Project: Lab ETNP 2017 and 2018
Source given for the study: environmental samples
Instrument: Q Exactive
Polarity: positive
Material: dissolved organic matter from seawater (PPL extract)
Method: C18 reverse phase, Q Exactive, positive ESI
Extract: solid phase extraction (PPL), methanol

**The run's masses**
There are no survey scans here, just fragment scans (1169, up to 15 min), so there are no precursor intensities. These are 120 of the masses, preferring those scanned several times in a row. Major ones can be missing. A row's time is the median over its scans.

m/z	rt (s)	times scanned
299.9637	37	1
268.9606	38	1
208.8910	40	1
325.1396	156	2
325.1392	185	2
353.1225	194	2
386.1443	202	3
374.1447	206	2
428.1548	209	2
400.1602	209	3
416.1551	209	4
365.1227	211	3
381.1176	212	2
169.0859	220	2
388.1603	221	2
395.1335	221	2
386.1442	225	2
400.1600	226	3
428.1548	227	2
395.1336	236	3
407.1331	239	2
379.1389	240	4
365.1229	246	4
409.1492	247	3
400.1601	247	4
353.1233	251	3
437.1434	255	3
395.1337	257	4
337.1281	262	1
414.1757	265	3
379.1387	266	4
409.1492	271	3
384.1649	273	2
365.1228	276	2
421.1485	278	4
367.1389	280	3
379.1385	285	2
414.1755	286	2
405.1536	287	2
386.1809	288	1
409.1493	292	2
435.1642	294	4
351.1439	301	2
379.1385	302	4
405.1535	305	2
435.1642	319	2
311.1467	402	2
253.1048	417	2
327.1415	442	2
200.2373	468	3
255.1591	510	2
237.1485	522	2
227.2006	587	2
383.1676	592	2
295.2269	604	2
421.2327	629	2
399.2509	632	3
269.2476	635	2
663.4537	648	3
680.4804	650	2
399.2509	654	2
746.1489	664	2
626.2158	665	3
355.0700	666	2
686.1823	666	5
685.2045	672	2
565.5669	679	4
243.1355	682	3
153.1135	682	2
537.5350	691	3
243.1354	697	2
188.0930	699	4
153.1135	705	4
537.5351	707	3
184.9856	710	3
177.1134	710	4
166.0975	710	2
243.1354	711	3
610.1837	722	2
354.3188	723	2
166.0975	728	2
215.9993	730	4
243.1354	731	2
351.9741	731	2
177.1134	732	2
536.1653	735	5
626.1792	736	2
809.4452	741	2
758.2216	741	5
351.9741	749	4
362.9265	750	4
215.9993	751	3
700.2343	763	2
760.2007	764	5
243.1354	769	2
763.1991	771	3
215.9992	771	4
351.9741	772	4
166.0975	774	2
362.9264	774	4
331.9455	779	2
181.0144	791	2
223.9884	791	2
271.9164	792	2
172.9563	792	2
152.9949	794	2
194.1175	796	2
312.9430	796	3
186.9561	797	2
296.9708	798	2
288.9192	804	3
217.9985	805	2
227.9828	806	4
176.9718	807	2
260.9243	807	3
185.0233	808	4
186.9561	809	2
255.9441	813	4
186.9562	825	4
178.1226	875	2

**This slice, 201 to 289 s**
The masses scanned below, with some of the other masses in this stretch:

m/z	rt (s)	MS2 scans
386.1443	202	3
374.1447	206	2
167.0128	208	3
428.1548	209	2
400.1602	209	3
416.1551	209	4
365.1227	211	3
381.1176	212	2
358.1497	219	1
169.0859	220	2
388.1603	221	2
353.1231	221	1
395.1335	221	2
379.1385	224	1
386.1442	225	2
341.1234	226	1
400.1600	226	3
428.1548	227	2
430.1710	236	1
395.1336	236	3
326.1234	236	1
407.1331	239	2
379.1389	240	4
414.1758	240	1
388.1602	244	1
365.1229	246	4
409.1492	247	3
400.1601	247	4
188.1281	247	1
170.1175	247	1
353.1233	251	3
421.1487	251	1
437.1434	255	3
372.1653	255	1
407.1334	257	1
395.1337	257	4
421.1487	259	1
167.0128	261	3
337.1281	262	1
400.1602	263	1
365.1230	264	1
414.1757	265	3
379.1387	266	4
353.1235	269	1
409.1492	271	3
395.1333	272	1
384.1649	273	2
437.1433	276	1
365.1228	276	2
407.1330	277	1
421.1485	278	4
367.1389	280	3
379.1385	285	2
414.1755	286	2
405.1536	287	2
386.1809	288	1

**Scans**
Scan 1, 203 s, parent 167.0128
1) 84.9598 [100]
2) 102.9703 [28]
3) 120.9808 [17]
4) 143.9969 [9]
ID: Likely inorganic or metal-containing ion.

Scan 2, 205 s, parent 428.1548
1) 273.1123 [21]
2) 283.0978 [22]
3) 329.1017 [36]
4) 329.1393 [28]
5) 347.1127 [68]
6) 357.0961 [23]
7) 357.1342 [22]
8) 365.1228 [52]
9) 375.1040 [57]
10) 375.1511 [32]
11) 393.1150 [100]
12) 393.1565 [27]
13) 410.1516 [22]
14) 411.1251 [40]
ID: Likely formula C19H22O10 ([M+NH4]+, ion C19H26NO10+).

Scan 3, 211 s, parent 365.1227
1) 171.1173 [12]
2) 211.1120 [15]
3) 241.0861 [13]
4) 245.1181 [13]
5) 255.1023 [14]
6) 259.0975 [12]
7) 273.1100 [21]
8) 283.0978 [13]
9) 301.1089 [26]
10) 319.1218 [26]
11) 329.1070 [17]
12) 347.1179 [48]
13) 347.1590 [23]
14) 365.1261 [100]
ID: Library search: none. Formula: undetermined. Fragments with one fitting formula: 171.1173 C13H15+.

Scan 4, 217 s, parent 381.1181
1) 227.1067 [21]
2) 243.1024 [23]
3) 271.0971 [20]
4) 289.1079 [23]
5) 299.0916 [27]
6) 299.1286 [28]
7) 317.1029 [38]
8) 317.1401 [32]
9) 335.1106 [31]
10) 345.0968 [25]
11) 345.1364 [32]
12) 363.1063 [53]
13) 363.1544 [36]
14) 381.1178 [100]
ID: Tentative composition C18H21O9+.
Annotated peaks:
381.1178 = C18H21O9+ precursor
345.0968 = C18H17O7+ (loss of 2 H2O)
317.1029 = C17H17O6+ (loss of CH2O2 + H2O)
299.0916 = C17H15O5+
289.1079 = C16H17O5+ (loss of C2H4O4)
271.0971 = C16H15O4+
243.1024 = C15H15O3+
227.1067 = C15H15O2+

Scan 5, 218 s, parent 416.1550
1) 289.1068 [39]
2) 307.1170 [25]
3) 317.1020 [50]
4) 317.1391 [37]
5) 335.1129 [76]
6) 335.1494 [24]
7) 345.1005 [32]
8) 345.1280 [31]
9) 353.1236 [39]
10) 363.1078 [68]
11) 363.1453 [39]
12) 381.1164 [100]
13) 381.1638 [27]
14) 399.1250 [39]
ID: Likely formula C18H22O10 ([M+NH4]+, ion C18H26NO10+).
Annotated peaks:
363.1078 = C18H19O8+ (loss of 2 H2O + NH3)
353.1236 = C17H21O8+ (loss of CH5NO2)
335.1129 = C17H19O7+
317.1020 = C17H17O6+
307.1170 = C16H19O6+
289.1068 = C16H17O5+

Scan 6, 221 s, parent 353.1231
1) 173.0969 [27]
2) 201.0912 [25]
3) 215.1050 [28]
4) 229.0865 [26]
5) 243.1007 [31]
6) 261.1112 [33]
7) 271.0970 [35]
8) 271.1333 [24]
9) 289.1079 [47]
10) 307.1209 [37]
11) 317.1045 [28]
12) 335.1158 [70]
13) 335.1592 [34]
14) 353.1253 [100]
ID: Tentative composition C17H21O8+.
Annotated peaks:
353.1253 = C17H21O8+ precursor
289.1079 = C16H17O5+ (loss of CH2O2 + H2O)
271.0970 = C16H15O4+
229.0865 = C14H13O3+
201.0912 = C13H13O2+
173.0969 = C12H13O+

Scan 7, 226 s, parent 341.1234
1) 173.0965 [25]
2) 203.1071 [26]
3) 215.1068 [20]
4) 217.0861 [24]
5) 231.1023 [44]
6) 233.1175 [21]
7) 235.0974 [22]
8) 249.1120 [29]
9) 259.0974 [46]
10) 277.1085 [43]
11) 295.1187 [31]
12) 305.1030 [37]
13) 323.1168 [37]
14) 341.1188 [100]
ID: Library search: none. Formula: undetermined. Neutral losses: 2 H2O to 305.1030, CH2O2 to 295.1187, CH2O2 + H2O to 277.1085.

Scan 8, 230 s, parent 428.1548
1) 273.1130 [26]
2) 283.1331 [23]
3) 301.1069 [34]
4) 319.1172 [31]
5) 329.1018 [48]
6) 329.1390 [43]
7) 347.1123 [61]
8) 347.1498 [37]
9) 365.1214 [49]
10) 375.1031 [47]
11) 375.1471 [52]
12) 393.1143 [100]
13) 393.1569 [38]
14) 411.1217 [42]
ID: Tentative composition C19H26NO10+. This scan alone may not settle the call.

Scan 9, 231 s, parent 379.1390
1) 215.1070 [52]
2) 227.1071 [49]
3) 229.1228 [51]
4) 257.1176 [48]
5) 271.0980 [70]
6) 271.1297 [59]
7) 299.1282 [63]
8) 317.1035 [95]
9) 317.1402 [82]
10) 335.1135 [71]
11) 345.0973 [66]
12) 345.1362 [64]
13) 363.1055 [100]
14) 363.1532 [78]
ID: Tentative composition C19H23O8+.
Annotated peaks:
345.0973 = C18H17O7+
335.1135 = C17H19O7+ (loss of C2H4O)
299.1282 = C18H19O4+ (loss of CH4O4)
257.1176 = C16H17O3+
229.1228 = C15H17O2+
227.1071 = C15H15O2+
215.1070 = C14H15O2+

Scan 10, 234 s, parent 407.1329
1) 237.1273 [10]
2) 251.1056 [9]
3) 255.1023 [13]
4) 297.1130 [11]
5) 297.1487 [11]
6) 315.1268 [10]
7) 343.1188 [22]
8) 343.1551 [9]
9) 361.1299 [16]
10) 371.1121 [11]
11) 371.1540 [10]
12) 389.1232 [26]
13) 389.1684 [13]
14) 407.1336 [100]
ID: Reads as calcium adduct ion (CaC18H27N2O4S+).

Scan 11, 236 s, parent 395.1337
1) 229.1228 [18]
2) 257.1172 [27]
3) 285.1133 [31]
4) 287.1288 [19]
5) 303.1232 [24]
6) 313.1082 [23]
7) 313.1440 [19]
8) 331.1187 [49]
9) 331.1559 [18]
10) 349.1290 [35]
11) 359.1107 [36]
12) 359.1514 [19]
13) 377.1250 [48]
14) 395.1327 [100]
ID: Likely formula C19H22O9 ([M+H]+, ion C19H23O9+).
Annotated peaks:
395.1327 = C19H23O9+ precursor
349.1290 = C18H21O7+ (loss of CH2O2)
331.1187 = C18H19O6+ (loss of CH2O2 + H2O)
313.1082 = C18H17O5+
303.1232 = C17H19O5+ (loss of C2H4O4)
287.1288 = C17H19O4+
285.1133 = C17H17O4+
257.1172 = C16H17O3+
229.1228 = C15H17O2+

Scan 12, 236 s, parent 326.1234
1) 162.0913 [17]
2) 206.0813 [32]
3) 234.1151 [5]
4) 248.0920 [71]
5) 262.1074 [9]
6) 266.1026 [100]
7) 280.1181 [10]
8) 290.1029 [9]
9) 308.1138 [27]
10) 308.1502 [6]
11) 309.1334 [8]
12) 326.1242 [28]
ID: Tentatively O=C(O)CCCC(NC(Cc1ccc(O)cc1)C(=O)O)C(=O)O or a related isomer (C15H19NO7, [M+H]+).
Annotated peaks:
326.1242 = C15H20NO7+ precursor
308.1138 = C15H18NO6+ (loss of H2O)
290.1029 = C15H16NO5+ (loss of 2 H2O)
280.1181 = C14H18NO5+ (loss of CH2O2)
266.1026 = C13H16NO5+ (loss of C2H4O2)
262.1074 = C14H16NO4+ (loss of CH2O2 + H2O)
248.0920 = C13H14NO4+ (loss of C2H6O3)
206.0813 = C11H12NO3+
162.0913 = C10H12NO+
Candidates for C15H19NO7 [M+H]+, with the chance of each:
O=C(O)CCCC(NC(Cc1ccc(O)cc1)C(=O)O)C(=O)O 28%
CC(=O)OC(C)C(NC(Cc1ccc(O)cc1)C(=O)O)C(=O)O 18%
not listed 54%

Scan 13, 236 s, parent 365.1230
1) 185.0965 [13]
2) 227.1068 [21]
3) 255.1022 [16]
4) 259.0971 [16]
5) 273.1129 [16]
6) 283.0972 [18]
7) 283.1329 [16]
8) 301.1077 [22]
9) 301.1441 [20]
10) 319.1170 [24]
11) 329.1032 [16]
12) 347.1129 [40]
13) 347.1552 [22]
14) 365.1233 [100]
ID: The ion is C18H21O8+. Possibly formed in the source.
Annotated peaks:
365.1233 = C18H21O8+ precursor
347.1129 = C18H19O7+ (loss of H2O)
329.1032 = C18H17O6+ (loss of 2 H2O)
319.1170 = C17H19O6+ (loss of CH2O2)
301.1077 = C17H17O5+ (loss of CH2O2 + H2O)
283.0972 = C17H15O4+
273.1129 = C16H17O4+ (loss of C2H4O4)
259.0971 = C15H15O4+
255.1022 = C16H15O3+
227.1068 = C15H15O2+
185.0965 = C13H13O+

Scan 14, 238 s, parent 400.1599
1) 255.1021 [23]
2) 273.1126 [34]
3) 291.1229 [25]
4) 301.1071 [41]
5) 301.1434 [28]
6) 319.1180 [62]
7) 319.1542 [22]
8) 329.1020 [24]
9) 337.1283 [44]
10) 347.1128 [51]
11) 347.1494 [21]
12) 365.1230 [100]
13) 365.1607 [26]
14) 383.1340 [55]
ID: The ion is C18H26NO9+.
Annotated peaks:
383.1340 = C18H23O9+ (loss of NH3)
365.1230 = C18H21O8+ (loss of H2O + NH3)
347.1128 = C18H19O7+ (loss of 2 H2O + NH3)
337.1283 = C17H21O7+ (loss of CH5NO2)
329.1020 = C18H17O6+
319.1180 = C17H19O6+
301.1071 = C17H17O5+
291.1229 = C16H19O5+
273.1126 = C16H17O4+
255.1021 = C16H15O3+

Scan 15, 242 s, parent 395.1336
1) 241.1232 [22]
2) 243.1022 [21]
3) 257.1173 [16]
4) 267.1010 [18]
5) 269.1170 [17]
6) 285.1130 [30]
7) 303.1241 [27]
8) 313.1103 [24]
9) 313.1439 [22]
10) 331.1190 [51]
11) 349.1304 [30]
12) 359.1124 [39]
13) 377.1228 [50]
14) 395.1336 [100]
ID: Likely formula C19H22O9 ([M+H]+, ion C19H23O9+).
Annotated peaks:
395.1336 = C19H23O9+ precursor
377.1228 = C19H21O8+ (loss of H2O)
359.1124 = C19H19O7+ (loss of 2 H2O)
285.1130 = C17H17O4+
269.1170 = C17H17O3+
267.1010 = C17H15O3+
257.1173 = C16H17O3+
243.1022 = C15H15O3+
241.1232 = C16H17O2+

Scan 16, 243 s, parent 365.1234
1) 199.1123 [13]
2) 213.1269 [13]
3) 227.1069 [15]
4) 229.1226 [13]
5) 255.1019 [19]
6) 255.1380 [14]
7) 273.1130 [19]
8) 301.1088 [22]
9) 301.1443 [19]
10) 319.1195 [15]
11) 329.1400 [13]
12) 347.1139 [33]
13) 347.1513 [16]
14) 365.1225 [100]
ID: Reads as calcium adduct ion (CaC16H25N2O3S+).

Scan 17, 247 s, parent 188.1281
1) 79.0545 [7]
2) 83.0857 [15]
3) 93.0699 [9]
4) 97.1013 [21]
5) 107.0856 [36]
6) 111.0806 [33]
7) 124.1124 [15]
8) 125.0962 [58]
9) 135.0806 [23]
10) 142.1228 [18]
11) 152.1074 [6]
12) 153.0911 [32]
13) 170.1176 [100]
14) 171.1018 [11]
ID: Tentatively 9-amino-9-oxononanoic acid, NC(=O)CCCCCCCC(=O)O (C9H17NO3, [M+H]+). Likely class: Fatty Acyls.
Annotated peaks:
171.1018 = C9H15O3+ (loss of NH3)
170.1176 = C9H16NO2+ (loss of H2O)
153.0911 = C9H13O2+ (loss of H2O + NH3)
152.1074 = C9H14NO+ (loss of 2 H2O)
142.1228 = C8H16NO+ (loss of CH2O2)
135.0806 = C9H11O+ (loss of 2 H2O + NH3)
125.0962 = C8H13O+ (loss of CH5NO2)
124.1124 = C8H14N+ (loss of CH2O2 + H2O)
111.0806 = C7H11O+ (loss of C2H7NO2)
107.0856 = C8H11+
97.1013 = C7H13+ (loss of C2H5NO3)
93.0699 = C7H9+
83.0857 = C6H11+
79.0545 = C6H7+
Candidates for C9H17NO3 [M+H]+, with the chance of each:
9-amino-9-oxononanoic acid, NC(=O)CCCCCCCC(=O)O 53%
8-amino-7-oxononanoic acid, CC(N)C(=O)CCCCCC(=O)O 7%
8-amino-2-methyl-8-oxooctanoic acid, CC(CCCCCC(N)=O)C(=O)O 5%
not listed 35%

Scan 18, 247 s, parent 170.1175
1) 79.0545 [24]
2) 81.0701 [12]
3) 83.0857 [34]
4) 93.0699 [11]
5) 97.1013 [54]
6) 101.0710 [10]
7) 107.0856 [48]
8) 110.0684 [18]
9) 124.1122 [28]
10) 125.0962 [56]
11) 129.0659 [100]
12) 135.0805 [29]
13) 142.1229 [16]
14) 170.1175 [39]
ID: Comes out with scan 17, and together they fit one molecule, C9H17NO3, as [M+H]+ there and [M+H-H2O]+ here. The ion is then C9H16NO2+.
Annotated peaks:
170.1175 = C9H16NO2+ precursor
142.1229 = C8H16NO+ (loss of CO)
135.0805 = C9H11O+ (loss of H2O + NH3)
125.0962 = C8H13O+ (loss of CH3NO)
124.1122 = C8H14N+ (loss of CH2O2)
107.0856 = C8H11+ (loss of CH5NO2)
97.1013 = C7H13+ (loss of C2H3NO2)
93.0699 = C7H9+ (loss of C2H7NO2)
83.0857 = C6H11+ (loss of C3H5NO2)
81.0701 = C6H9+ (loss of C3H7NO2)
79.0545 = C6H7+ (loss of C3H9NO2)
Candidates for C9H17NO3 [M+H-H2O]+, with the chance of each:
9-amino-9-oxononanoic acid, NC(=O)CCCCCCCC(=O)O 10%
not listed 90%

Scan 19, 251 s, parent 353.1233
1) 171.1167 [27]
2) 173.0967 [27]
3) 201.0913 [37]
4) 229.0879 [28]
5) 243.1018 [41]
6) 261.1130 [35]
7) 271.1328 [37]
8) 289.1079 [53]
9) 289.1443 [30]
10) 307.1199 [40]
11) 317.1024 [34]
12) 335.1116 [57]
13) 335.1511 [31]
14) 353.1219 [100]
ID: Tentative composition C17H21O8+.
Annotated peaks:
353.1219 = C17H21O8+ precursor
317.1024 = C17H17O6+ (loss of 2 H2O)
289.1079 = C16H17O5+ (loss of CH2O2 + H2O)
261.1130 = C15H17O4+ (loss of C2H4O4)
243.1018 = C15H15O3+
201.0913 = C13H13O2+
173.0967 = C12H13O+
171.1167 = C13H15+

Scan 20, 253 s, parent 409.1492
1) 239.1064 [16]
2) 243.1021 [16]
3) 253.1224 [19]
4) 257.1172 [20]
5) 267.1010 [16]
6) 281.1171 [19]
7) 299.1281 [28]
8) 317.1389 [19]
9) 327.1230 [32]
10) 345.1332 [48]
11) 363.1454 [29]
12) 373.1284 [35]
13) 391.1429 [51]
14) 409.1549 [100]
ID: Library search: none. Formula: undetermined. Neutral losses: 2 H2O to 373.1284, CH2O2 + H2O to 345.1332.

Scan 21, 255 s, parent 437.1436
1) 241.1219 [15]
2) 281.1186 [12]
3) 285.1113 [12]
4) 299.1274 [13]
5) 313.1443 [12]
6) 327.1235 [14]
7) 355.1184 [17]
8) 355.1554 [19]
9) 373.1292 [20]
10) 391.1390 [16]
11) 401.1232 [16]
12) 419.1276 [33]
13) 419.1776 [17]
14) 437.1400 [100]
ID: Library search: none. Formula: undetermined. Neutral losses: 2 H2O to 401.1232, CH2O2 to 391.1390.

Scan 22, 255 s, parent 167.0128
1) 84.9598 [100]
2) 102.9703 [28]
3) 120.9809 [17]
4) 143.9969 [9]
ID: Likely inorganic or metal-containing ion.

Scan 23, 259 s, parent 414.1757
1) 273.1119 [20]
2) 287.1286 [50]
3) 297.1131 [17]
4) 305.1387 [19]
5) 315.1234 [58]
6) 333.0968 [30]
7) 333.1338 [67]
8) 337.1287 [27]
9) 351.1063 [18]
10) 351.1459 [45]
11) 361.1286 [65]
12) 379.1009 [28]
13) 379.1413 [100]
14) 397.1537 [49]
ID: Likely formula C19H24O9 ([M+NH4]+, ion C19H28NO9+).
Annotated peaks:
361.1286 = C19H21O7+ (loss of 2 H2O + NH3)
337.1287 = C17H21O7+ (loss of C2H7NO2)
333.1338 = C18H21O6+
333.0968 = C17H17O7+
315.1234 = C18H19O5+
305.1387 = C17H21O5+
297.1131 = C18H17O4+
287.1286 = C17H19O4+
273.1119 = C16H17O4+

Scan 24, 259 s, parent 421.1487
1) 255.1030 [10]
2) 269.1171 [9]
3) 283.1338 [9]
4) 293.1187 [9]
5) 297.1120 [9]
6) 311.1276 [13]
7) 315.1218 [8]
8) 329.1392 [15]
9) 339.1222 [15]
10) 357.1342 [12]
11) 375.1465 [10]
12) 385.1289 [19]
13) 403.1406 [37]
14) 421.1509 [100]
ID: Tentative composition C21H25O9+.
Annotated peaks:
421.1509 = C21H25O9+ precursor
385.1289 = C21H21O7+ (loss of 2 H2O)
357.1342 = C20H21O6+ (loss of CH2O2 + H2O)
339.1222 = C20H19O5+
329.1392 = C19H21O5+ (loss of C2H4O4)
311.1276 = C19H19O4+
297.1120 = C18H17O4+
283.1338 = C18H19O3+
269.1171 = C17H17O3+

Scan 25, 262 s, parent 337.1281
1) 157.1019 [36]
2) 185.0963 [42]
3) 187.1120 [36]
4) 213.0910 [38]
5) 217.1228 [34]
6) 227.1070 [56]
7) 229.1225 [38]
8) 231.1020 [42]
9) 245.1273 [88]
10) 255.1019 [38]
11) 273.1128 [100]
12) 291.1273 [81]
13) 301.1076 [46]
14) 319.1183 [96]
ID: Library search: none. Formula: undetermined. Neutral losses: H2O to 319.1183, 2 H2O to 301.1076, CH2O2 + H2O to 273.1128.

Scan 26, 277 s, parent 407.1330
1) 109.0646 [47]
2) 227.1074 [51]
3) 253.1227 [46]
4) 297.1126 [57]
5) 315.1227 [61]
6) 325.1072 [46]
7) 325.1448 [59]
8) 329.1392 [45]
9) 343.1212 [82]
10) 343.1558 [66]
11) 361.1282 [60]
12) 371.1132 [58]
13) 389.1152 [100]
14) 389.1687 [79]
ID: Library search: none. Formula: undetermined. Neutral losses: 2 H2O to 371.1132, CH2O2 to 361.1282. Fragments with one fitting formula: 109.0646 C7H9O+.

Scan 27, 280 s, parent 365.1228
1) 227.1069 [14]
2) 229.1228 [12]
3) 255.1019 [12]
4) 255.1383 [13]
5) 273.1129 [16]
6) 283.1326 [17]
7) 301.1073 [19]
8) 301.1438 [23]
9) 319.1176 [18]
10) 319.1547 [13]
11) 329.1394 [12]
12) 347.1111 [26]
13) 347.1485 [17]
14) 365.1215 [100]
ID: Tentative composition C18H21O8+. This scan alone may not settle the call.
Annotated peaks:
365.1215 = C18H21O8+ precursor
319.1176 = C17H19O6+ (loss of CH2O2)
301.1073 = C17H17O5+ (loss of CH2O2 + H2O)
273.1129 = C16H17O4+ (loss of C2H4O4)
255.1019 = C16H15O3+
229.1228 = C15H17O2+
227.1069 = C15H15O2+

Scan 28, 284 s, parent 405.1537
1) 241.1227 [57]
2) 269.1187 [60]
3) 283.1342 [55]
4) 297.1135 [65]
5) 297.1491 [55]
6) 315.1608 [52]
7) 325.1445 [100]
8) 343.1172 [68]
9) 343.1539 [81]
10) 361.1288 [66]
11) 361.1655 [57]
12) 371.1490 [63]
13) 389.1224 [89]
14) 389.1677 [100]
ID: Tentative composition C21H25O8+. This scan alone may not settle the call.
Annotated peaks:
389.1224 = C20H21O8+ (loss of CH4)
361.1655 = C20H25O6+ (loss of CO2)
361.1288 = C19H21O7+ (loss of C2H4O)
343.1539 = C20H23O5+ (loss of CH2O3)
343.1172 = C19H19O6+ (loss of C2H6O2)
325.1445 = C20H21O4+ (loss of CH4O4)
297.1491 = C19H21O3+
241.1227 = C16H17O2+

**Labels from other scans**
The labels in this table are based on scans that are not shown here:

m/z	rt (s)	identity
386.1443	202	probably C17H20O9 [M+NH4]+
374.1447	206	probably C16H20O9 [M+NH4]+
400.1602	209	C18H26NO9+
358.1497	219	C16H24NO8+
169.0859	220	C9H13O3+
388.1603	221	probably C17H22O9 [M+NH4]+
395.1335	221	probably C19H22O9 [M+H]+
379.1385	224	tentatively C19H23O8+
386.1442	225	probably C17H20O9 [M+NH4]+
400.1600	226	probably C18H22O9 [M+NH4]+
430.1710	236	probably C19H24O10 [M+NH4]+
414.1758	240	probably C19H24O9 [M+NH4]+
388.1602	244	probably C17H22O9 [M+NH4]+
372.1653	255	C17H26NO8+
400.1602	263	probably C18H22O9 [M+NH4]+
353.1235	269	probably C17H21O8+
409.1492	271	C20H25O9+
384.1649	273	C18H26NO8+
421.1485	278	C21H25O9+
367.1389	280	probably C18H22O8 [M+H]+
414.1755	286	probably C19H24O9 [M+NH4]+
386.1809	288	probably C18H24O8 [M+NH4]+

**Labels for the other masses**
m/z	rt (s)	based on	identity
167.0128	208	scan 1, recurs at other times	probably an inorganic or metal-containing ion (perhaps background, or a peak's tail)
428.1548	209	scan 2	probably C19H22O10 [M+NH4]+
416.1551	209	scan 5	probably C18H22O10 [M+NH4]+
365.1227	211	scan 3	unassigned
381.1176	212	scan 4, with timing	probably [M+H-H2O]+ of the molecule that gives 416.1551 (C18H22O10)
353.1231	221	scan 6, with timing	probably [M+H-H2O]+ of the molecule that gives 388.1603 (C17H22O9)
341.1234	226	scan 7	unassigned
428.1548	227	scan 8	tentatively C19H26NO10+
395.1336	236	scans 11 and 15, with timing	probably [M+H-H2O]+ of the molecule that gives 430.1710 (C19H24O10)
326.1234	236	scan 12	tentatively O=C(O)CCCC(NC(Cc1ccc(O)cc1)C(=O)O)C(=O)O or an isomer, C15H19NO7 [M+H]+
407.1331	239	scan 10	probably a calcium adduct ion
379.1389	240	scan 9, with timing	probably [M+H-H2O]+ of the molecule that gives 414.1758 (C19H24O9)
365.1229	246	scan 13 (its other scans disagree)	probably C18H21O8+
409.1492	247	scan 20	unassigned
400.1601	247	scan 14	C18H26NO9+
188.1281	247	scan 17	tentatively 9-amino-9-oxononanoic acid, C9H17NO3 [M+H]+
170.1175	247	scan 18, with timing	probably [M+H-H2O]+ of the molecule that gives 188.1281 (tentatively 9-amino-9-oxononanoic acid)
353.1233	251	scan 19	tentatively C17H21O8+
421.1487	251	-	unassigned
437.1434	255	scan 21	unassigned
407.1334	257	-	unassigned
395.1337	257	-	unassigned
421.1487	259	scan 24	tentatively C21H25O9+
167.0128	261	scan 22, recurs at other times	probably an inorganic or metal-containing ion (perhaps background, or a peak's tail)
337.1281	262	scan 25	unassigned
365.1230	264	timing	probably [M+H-H2O]+ of the molecule that gives 400.1602 (C18H22O9)
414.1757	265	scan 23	probably C19H24O9 [M+NH4]+
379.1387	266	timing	probably [M+H-H2O]+ of the molecule that gives 414.1757 (C19H24O9)
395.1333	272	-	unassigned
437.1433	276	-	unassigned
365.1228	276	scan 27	tentatively C18H21O8+
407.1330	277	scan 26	unassigned
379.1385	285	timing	probably [M+H-H2O]+ of the molecule that gives 414.1755 (C19H24O9)
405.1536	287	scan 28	tentatively C21H25O8+

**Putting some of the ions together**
- At 209 s, 2 masses probably come from one molecule, C18H22O10: 416.1551 [M+NH4]+ and 381.1176 [M+H-H2O]+.
- At 221 s, 2 masses probably come from one molecule, C17H22O9: 388.1603 [M+NH4]+ and 353.1231 [M+H-H2O]+.
- At 236 s, 2 masses probably come from one molecule, C19H24O10: 430.1710 [M+NH4]+ and 395.1336 [M+H-H2O]+.
- At 240 s, 2 masses probably come from one molecule, C19H24O9: 414.1758 [M+NH4]+ and 379.1389 [M+H-H2O]+.
- At 247 s, 2 masses probably come from one molecule, tentatively 9-amino-9-oxononanoic acid (C9H17NO3): 188.1281 [M+H]+ and 170.1175 [M+H-H2O]+.
- At 263 s, 2 masses probably come from one molecule, C18H22O9: 400.1602 [M+NH4]+ and 365.1230 [M+H-H2O]+.
- At 265 s, 2 masses probably come from one molecule, C19H24O9: 414.1757 [M+NH4]+ and 379.1387 [M+H-H2O]+.
- At 286 s, 2 masses probably come from one molecule, C19H24O9: 414.1755 [M+NH4]+ and 379.1385 [M+H-H2O]+.